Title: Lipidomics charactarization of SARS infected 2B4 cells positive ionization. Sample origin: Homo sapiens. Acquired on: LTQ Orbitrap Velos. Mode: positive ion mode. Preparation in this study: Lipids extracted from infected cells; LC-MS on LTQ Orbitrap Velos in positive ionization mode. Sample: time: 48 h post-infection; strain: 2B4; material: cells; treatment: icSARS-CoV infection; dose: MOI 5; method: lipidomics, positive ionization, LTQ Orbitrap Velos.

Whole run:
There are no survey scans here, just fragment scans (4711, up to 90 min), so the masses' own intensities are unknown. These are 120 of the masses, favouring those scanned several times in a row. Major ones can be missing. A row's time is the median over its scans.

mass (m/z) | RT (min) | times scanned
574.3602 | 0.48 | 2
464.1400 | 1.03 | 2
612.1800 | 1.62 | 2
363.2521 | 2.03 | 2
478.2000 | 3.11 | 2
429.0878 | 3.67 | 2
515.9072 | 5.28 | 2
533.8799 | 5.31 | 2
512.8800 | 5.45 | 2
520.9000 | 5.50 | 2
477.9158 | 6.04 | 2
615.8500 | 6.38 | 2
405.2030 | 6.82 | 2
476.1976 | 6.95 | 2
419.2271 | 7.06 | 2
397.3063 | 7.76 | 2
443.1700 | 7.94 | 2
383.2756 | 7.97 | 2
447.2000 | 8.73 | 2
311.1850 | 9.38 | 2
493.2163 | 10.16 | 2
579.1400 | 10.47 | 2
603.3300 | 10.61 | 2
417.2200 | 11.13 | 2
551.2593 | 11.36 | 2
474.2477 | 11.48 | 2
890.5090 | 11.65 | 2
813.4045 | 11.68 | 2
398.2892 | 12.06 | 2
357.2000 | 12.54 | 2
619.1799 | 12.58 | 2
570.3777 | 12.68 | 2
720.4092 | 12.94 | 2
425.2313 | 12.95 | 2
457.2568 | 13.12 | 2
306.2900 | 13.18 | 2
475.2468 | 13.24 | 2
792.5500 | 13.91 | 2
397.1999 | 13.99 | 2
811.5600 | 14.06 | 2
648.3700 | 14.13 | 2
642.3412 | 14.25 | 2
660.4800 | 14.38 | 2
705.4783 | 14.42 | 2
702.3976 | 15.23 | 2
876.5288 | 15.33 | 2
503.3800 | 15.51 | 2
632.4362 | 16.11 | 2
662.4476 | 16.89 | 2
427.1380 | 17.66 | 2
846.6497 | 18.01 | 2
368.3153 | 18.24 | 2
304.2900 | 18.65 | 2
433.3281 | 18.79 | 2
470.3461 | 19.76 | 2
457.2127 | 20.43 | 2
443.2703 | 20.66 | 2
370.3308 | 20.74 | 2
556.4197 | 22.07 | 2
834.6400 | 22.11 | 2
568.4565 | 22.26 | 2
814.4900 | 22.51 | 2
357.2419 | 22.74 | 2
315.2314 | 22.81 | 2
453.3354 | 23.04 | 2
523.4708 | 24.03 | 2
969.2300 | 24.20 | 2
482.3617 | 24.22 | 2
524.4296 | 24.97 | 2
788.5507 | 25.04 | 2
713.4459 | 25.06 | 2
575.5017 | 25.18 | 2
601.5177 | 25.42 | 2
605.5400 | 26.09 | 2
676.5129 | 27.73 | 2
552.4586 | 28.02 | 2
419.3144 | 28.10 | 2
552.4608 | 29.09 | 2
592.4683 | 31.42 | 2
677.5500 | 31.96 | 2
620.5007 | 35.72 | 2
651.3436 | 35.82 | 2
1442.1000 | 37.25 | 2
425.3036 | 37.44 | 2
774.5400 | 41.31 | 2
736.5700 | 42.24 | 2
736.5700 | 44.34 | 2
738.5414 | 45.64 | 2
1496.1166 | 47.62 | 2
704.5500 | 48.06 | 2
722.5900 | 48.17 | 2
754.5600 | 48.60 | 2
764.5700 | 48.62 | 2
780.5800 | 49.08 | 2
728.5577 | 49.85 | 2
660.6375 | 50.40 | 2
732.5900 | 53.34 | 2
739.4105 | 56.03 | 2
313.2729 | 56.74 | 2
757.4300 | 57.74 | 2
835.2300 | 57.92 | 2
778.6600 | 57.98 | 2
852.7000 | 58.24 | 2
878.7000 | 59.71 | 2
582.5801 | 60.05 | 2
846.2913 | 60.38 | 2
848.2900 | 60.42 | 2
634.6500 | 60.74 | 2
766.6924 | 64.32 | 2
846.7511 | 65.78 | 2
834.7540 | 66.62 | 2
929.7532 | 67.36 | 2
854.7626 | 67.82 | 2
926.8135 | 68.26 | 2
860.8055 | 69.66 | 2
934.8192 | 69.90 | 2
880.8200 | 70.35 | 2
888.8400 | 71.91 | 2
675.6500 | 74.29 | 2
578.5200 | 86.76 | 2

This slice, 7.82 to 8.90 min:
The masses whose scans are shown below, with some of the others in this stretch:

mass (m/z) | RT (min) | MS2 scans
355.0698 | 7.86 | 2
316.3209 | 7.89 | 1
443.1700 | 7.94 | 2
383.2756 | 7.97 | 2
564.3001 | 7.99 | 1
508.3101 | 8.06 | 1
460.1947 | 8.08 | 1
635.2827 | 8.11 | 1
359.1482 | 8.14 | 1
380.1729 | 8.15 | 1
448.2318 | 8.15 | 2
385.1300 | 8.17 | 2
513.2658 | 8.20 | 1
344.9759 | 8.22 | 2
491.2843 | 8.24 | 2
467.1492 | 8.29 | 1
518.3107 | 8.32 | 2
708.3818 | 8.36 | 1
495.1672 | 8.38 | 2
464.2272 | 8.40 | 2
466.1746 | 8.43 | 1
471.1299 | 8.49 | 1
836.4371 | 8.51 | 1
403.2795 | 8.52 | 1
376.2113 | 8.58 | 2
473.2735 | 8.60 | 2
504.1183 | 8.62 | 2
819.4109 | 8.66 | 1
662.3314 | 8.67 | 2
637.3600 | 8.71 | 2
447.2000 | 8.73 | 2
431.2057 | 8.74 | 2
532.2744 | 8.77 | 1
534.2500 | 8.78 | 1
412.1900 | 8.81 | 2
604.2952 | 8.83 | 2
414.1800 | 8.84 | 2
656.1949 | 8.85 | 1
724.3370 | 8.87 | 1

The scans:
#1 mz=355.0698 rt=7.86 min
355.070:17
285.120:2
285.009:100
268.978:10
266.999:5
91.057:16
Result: Reads as siloxane background ion.

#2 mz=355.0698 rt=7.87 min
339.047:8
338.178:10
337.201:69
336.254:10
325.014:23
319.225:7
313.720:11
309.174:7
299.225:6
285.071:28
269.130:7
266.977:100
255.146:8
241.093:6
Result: Reads as siloxane background ion. This scan alone may not settle the call.

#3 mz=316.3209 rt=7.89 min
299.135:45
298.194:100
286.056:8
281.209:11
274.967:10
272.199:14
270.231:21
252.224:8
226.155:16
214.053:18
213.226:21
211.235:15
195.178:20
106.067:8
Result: Tentative composition C19H42NO2+. Some main peaks are unassigned, so the spectrum may be mixed.

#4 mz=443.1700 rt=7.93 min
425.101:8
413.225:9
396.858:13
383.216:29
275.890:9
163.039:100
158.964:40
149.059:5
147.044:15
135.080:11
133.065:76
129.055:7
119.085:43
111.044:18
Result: Fragments with one fitting formula: 135.080 C9H11O+, 129.055 C6H9O3+, 119.085 C9H11+, 111.044 C6H7O2+. Candidate ion formulas, none certain: C24H27O8+ 0.26; C25H23N4O4+ 0.09. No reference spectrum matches.

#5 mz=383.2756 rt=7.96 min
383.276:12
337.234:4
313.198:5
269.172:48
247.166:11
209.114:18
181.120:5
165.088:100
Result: Candidate ion formulas, none certain: C20H40NaO5+ 0.10. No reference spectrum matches.

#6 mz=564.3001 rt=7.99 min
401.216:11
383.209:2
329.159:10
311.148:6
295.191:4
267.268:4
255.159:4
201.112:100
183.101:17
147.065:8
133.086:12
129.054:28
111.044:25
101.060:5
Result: C26H46NO12+; most likely C26H42O12 as [M+NH4]+. No structure assigned.
Structure candidates for C26H42O12 [M+NH4]+, most likely first:
- O=C(O)CCCCC(=O)OCCCCOC(=O)CCCCC(=O)OCCCCOC(=O)CCCCC(=O)O (in silico) 18%
- other 82%

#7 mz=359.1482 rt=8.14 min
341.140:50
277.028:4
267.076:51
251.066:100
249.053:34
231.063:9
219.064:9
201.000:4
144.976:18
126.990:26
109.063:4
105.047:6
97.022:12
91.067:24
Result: Tentative composition C20H23O6+. Some main peaks are unassigned, so the spectrum may be mixed.

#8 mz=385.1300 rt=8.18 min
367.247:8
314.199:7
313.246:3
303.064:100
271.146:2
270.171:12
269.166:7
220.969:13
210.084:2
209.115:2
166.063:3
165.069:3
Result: Candidate ion formulas, none certain: C20H22N2O4P+ 0.37. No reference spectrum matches.

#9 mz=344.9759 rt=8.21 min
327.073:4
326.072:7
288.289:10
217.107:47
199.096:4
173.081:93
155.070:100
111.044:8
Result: Fragments with one fitting formula: 111.044 C6H7O2+. No confident formula. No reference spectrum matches.

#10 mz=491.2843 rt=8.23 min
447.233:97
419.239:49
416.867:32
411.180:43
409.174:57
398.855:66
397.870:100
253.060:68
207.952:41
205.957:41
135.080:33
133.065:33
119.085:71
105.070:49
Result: Fragments with one fitting formula: 135.080 C9H11O+, 119.085 C9H11+, 105.070 C8H9+. No confident formula. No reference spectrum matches.

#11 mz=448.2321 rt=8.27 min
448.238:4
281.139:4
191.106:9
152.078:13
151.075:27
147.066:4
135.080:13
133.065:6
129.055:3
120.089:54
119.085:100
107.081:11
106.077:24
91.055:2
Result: Fragments with one fitting formula: 135.080 C9H11O+, 119.085 C9H11+. No confident formula. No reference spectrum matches.

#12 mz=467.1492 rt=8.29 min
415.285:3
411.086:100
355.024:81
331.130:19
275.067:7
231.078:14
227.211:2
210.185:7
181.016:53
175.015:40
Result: Precursor loses C4H8 to 411.086. No confident formula. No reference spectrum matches. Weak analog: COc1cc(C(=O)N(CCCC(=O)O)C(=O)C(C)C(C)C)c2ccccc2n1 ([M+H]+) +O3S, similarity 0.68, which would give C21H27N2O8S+.

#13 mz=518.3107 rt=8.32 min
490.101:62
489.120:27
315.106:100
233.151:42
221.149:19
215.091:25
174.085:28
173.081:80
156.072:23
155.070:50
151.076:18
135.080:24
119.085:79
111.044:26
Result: Fragments with one fitting formula: 155.070 C8H11O3+, 151.076 C9H11O2+, 119.085 C9H11+, 111.044 C6H7O2+. No confident formula. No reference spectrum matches.

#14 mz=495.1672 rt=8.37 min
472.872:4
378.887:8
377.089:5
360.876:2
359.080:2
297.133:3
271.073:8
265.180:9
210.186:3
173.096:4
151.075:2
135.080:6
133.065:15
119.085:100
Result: Fragments with one fitting formula: 135.080 C9H11O+, 119.085 C9H11+. No confident formula. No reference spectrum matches.

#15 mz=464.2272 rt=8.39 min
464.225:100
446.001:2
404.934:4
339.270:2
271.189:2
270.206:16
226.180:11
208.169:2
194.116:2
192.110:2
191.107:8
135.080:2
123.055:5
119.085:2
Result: Tentative composition C24H34NO8+. This scan alone may not settle the call.

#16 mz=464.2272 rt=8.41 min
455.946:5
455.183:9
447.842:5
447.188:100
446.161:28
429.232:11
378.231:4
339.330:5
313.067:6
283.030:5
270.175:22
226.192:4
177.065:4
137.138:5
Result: Tentative composition C24H34NO8+. This scan alone may not settle the call.

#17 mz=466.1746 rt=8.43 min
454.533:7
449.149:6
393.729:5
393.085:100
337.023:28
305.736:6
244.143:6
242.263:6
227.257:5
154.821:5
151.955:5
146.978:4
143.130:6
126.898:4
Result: Candidate ion formulas, none certain: C28H24N3O4+ 0.75. The first would be C28H23N3O4 as [M+H]+. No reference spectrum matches.

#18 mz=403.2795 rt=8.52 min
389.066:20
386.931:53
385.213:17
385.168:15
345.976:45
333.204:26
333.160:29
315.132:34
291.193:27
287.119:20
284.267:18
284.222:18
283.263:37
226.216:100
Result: Tentative composition C20H39N2O6+.

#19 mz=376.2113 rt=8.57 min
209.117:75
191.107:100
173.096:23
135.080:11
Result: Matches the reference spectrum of Bisphenol A (2,3-dihydroxypropyl) glycidyl ether. Formula C21H26O5, ion [M+NH4]+, structure CC(C)(c1ccc(OCC(O)CO)cc1)c1ccc(OCC2CO2)cc1.

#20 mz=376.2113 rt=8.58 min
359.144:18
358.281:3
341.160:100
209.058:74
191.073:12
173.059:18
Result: Ion formula C21H30NO5+; adduct and structure open. This scan alone may not settle the call.

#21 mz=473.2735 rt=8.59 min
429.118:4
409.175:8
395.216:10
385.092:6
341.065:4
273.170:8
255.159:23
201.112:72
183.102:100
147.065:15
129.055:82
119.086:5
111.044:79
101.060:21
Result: Fragments with one fitting formula: 129.055 C6H9O3+, 119.086 C9H11+, 111.044 C6H7O2+, 101.060 C5H9O2+. Candidate ion formulas, none certain: C24H41O9+ 0.75. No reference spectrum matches. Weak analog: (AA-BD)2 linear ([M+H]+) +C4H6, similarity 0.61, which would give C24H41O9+.

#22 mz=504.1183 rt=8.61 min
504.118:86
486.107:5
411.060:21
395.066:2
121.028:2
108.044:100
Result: Fragments with one fitting formula: 108.044 C6H6NO+. Candidate ion formulas, none certain: C16H26NO17+ 0.72; C20H28NO10P2+ 0.17. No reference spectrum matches.

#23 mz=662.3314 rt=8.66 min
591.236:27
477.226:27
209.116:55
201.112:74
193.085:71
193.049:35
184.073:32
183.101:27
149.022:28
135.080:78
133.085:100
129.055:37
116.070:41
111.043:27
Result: Fragments with one fitting formula: 135.080 C9H11O+, 129.055 C6H9O3+, 116.070 C5H10NO2+. Candidate ion formulas, none certain: C38H48NO9+ 0.28. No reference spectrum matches.

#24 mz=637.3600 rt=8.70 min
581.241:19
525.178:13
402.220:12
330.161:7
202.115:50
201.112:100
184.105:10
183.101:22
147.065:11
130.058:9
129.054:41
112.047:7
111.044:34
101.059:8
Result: Tentative composition C30H54NO13+. What was isolated is the M+1 isotope of that ion.

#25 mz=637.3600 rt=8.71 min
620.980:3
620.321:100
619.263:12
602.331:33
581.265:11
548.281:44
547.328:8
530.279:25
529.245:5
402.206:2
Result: Tentative composition C30H54NO13+. What was isolated is the M+1 isotope of that ion.

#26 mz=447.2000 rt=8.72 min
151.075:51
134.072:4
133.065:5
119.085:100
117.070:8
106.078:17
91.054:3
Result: C24H31O8+; most likely C24H30O8 as [M+H]+. No structure assigned.
Structure candidates for C24H30O8 [M+H]+, most likely first:
- COc1ccc(C2OC3COC(c4ccc(C)c(C)c4)OC3C(C(O)CO)O2)cc1OC 12%
- COc1ccc(C2OCC3OC(c4ccc(C)c(C)c4)OC(C(O)CO)C3O2)cc1OC 9%
- other 79%

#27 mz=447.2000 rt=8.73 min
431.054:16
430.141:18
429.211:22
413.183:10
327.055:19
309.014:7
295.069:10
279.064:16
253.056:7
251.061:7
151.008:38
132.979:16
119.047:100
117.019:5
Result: Ion formula C24H31O8+; adduct and structure open. This scan alone may not settle the call. Some main peaks are unassigned, so the spectrum may be mixed.

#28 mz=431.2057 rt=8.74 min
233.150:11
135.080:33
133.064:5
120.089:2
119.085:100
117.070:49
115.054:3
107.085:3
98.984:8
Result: Tentative composition C24H31O7+.

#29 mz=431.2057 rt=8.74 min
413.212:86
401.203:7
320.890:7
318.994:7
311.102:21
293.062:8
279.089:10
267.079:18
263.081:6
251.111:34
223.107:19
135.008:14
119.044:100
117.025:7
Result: Ion formula C24H31O7+; adduct and structure open. This scan alone may not settle the call. Some main peaks are unassigned, so the spectrum may be mixed.

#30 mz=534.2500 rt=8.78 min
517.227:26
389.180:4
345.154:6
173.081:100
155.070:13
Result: C24H40NO12+; most likely C24H36O12 as [M+NH4]+. No structure assigned.
Structure candidates for C24H36O12 [M+NH4]+, most likely first:
- O=C1CCCCC(=O)OCCOC(=O)CCCCC(=O)OCCOC(=O)CCCCC(=O)OCCO1 (in silico) 22%
- other 78%

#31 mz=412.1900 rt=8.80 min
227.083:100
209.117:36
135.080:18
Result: Likely CC(C)(c1ccc(OCC(O)CO)cc1)c1ccc(OCC(O)CCl)cc1 (C21H27ClO5, [M+NH4]+). Likely class: Benzene and substituted derivatives.
Structure candidates for C21H27ClO5 [M+NH4]+, most likely first:
- CC(C)(c1ccc(OCC(O)CO)cc1)c1ccc(OCC(O)CCl)cc1 80%
- other 20%

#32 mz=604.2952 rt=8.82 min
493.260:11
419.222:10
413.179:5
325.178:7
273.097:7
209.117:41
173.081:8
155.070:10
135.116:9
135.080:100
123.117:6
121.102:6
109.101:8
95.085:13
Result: Fragments with one fitting formula: 155.070 C8H11O3+, 135.116 C10H15+, 135.080 C9H11O+, 109.101 C8H13+, 95.085 C7H11+. No confident formula. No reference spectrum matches.

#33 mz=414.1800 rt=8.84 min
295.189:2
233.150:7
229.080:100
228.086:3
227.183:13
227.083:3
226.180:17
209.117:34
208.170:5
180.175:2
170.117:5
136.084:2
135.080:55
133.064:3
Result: Fragments with one fitting formula: 135.080 C9H11O+. No confident formula. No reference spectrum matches.

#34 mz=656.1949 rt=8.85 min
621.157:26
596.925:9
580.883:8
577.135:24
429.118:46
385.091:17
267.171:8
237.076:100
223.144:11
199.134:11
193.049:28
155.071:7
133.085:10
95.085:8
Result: Ion formula C32H34NO14+; adduct and structure open.
Structure candidates for C32H30O14 [M+NH4]+, most likely first:
- O=C(OCCO)c1ccc(C(=O)OCCOC(=O)c2ccc(C(=O)OCCOC(=O)c3ccc(C(=O)OCCO)cc3)cc2)cc1 22%
- O=C(OCCO)c1cccc(C(=O)OCCOC(=O)c2ccc(C(=O)OCCOC(=O)c3cccc(C(=O)OCCO)c3)cc2)c1 13%
- other 65%

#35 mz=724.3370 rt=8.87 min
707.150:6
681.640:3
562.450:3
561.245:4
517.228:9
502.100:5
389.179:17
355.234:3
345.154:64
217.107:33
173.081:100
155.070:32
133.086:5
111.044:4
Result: C32H54NO17+; most likely C32H50O17 as [M+NH4]+. No structure assigned.

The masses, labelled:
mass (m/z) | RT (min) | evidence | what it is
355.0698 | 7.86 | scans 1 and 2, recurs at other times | probably a siloxane background ion (perhaps background, or a peak's tail)
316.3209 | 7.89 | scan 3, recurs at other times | tentatively C19H42NO2+ (the spectrum may be mixed) (perhaps background, or a peak's tail)
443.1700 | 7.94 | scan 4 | unlabelled
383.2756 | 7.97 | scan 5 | unlabelled
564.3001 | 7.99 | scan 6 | probably C26H42O12 [M+NH4]+
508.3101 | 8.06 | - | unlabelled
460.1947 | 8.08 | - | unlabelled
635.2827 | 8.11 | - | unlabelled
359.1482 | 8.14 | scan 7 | tentatively C20H23O6+ (the spectrum may be mixed)
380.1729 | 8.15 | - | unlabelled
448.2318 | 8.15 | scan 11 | unlabelled
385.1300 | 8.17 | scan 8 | unlabelled
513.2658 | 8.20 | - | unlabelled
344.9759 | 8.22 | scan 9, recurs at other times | unlabelled (perhaps background, or a peak's tail)
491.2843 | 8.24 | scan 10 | unlabelled
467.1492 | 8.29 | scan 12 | unlabelled
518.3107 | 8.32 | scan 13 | unlabelled
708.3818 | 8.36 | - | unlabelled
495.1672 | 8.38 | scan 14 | unlabelled
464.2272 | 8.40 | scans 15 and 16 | tentatively C24H34NO8+
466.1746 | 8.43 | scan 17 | unlabelled
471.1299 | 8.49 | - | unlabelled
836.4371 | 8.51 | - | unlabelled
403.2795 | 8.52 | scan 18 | tentatively C20H39N2O6+
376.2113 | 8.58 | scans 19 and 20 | putatively Bisphenol A (2,3-dihydroxypropyl) glycidyl ether, C21H26O5 [M+NH4]+, usually a lab contaminant
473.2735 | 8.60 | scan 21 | unlabelled
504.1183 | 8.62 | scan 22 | unlabelled
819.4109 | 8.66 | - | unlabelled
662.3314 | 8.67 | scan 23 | unlabelled
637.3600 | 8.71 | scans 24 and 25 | perhaps an isotope peak of C30H54NO13+
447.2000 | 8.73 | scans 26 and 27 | probably C24H30O8 [M+H]+
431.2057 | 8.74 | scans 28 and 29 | tentatively C24H31O7+
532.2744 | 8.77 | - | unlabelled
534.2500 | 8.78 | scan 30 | probably C24H36O12 [M+NH4]+
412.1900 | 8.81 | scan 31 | likely CC(C)(c1ccc(OCC(O)CO)cc1)c1ccc(OCC(O)CCl)cc1, C21H27ClO5 [M+NH4]+
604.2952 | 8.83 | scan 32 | unlabelled
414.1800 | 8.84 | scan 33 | unlabelled
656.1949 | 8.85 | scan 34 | C32H34NO14+
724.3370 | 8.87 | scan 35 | probably C32H50O17 [M+NH4]+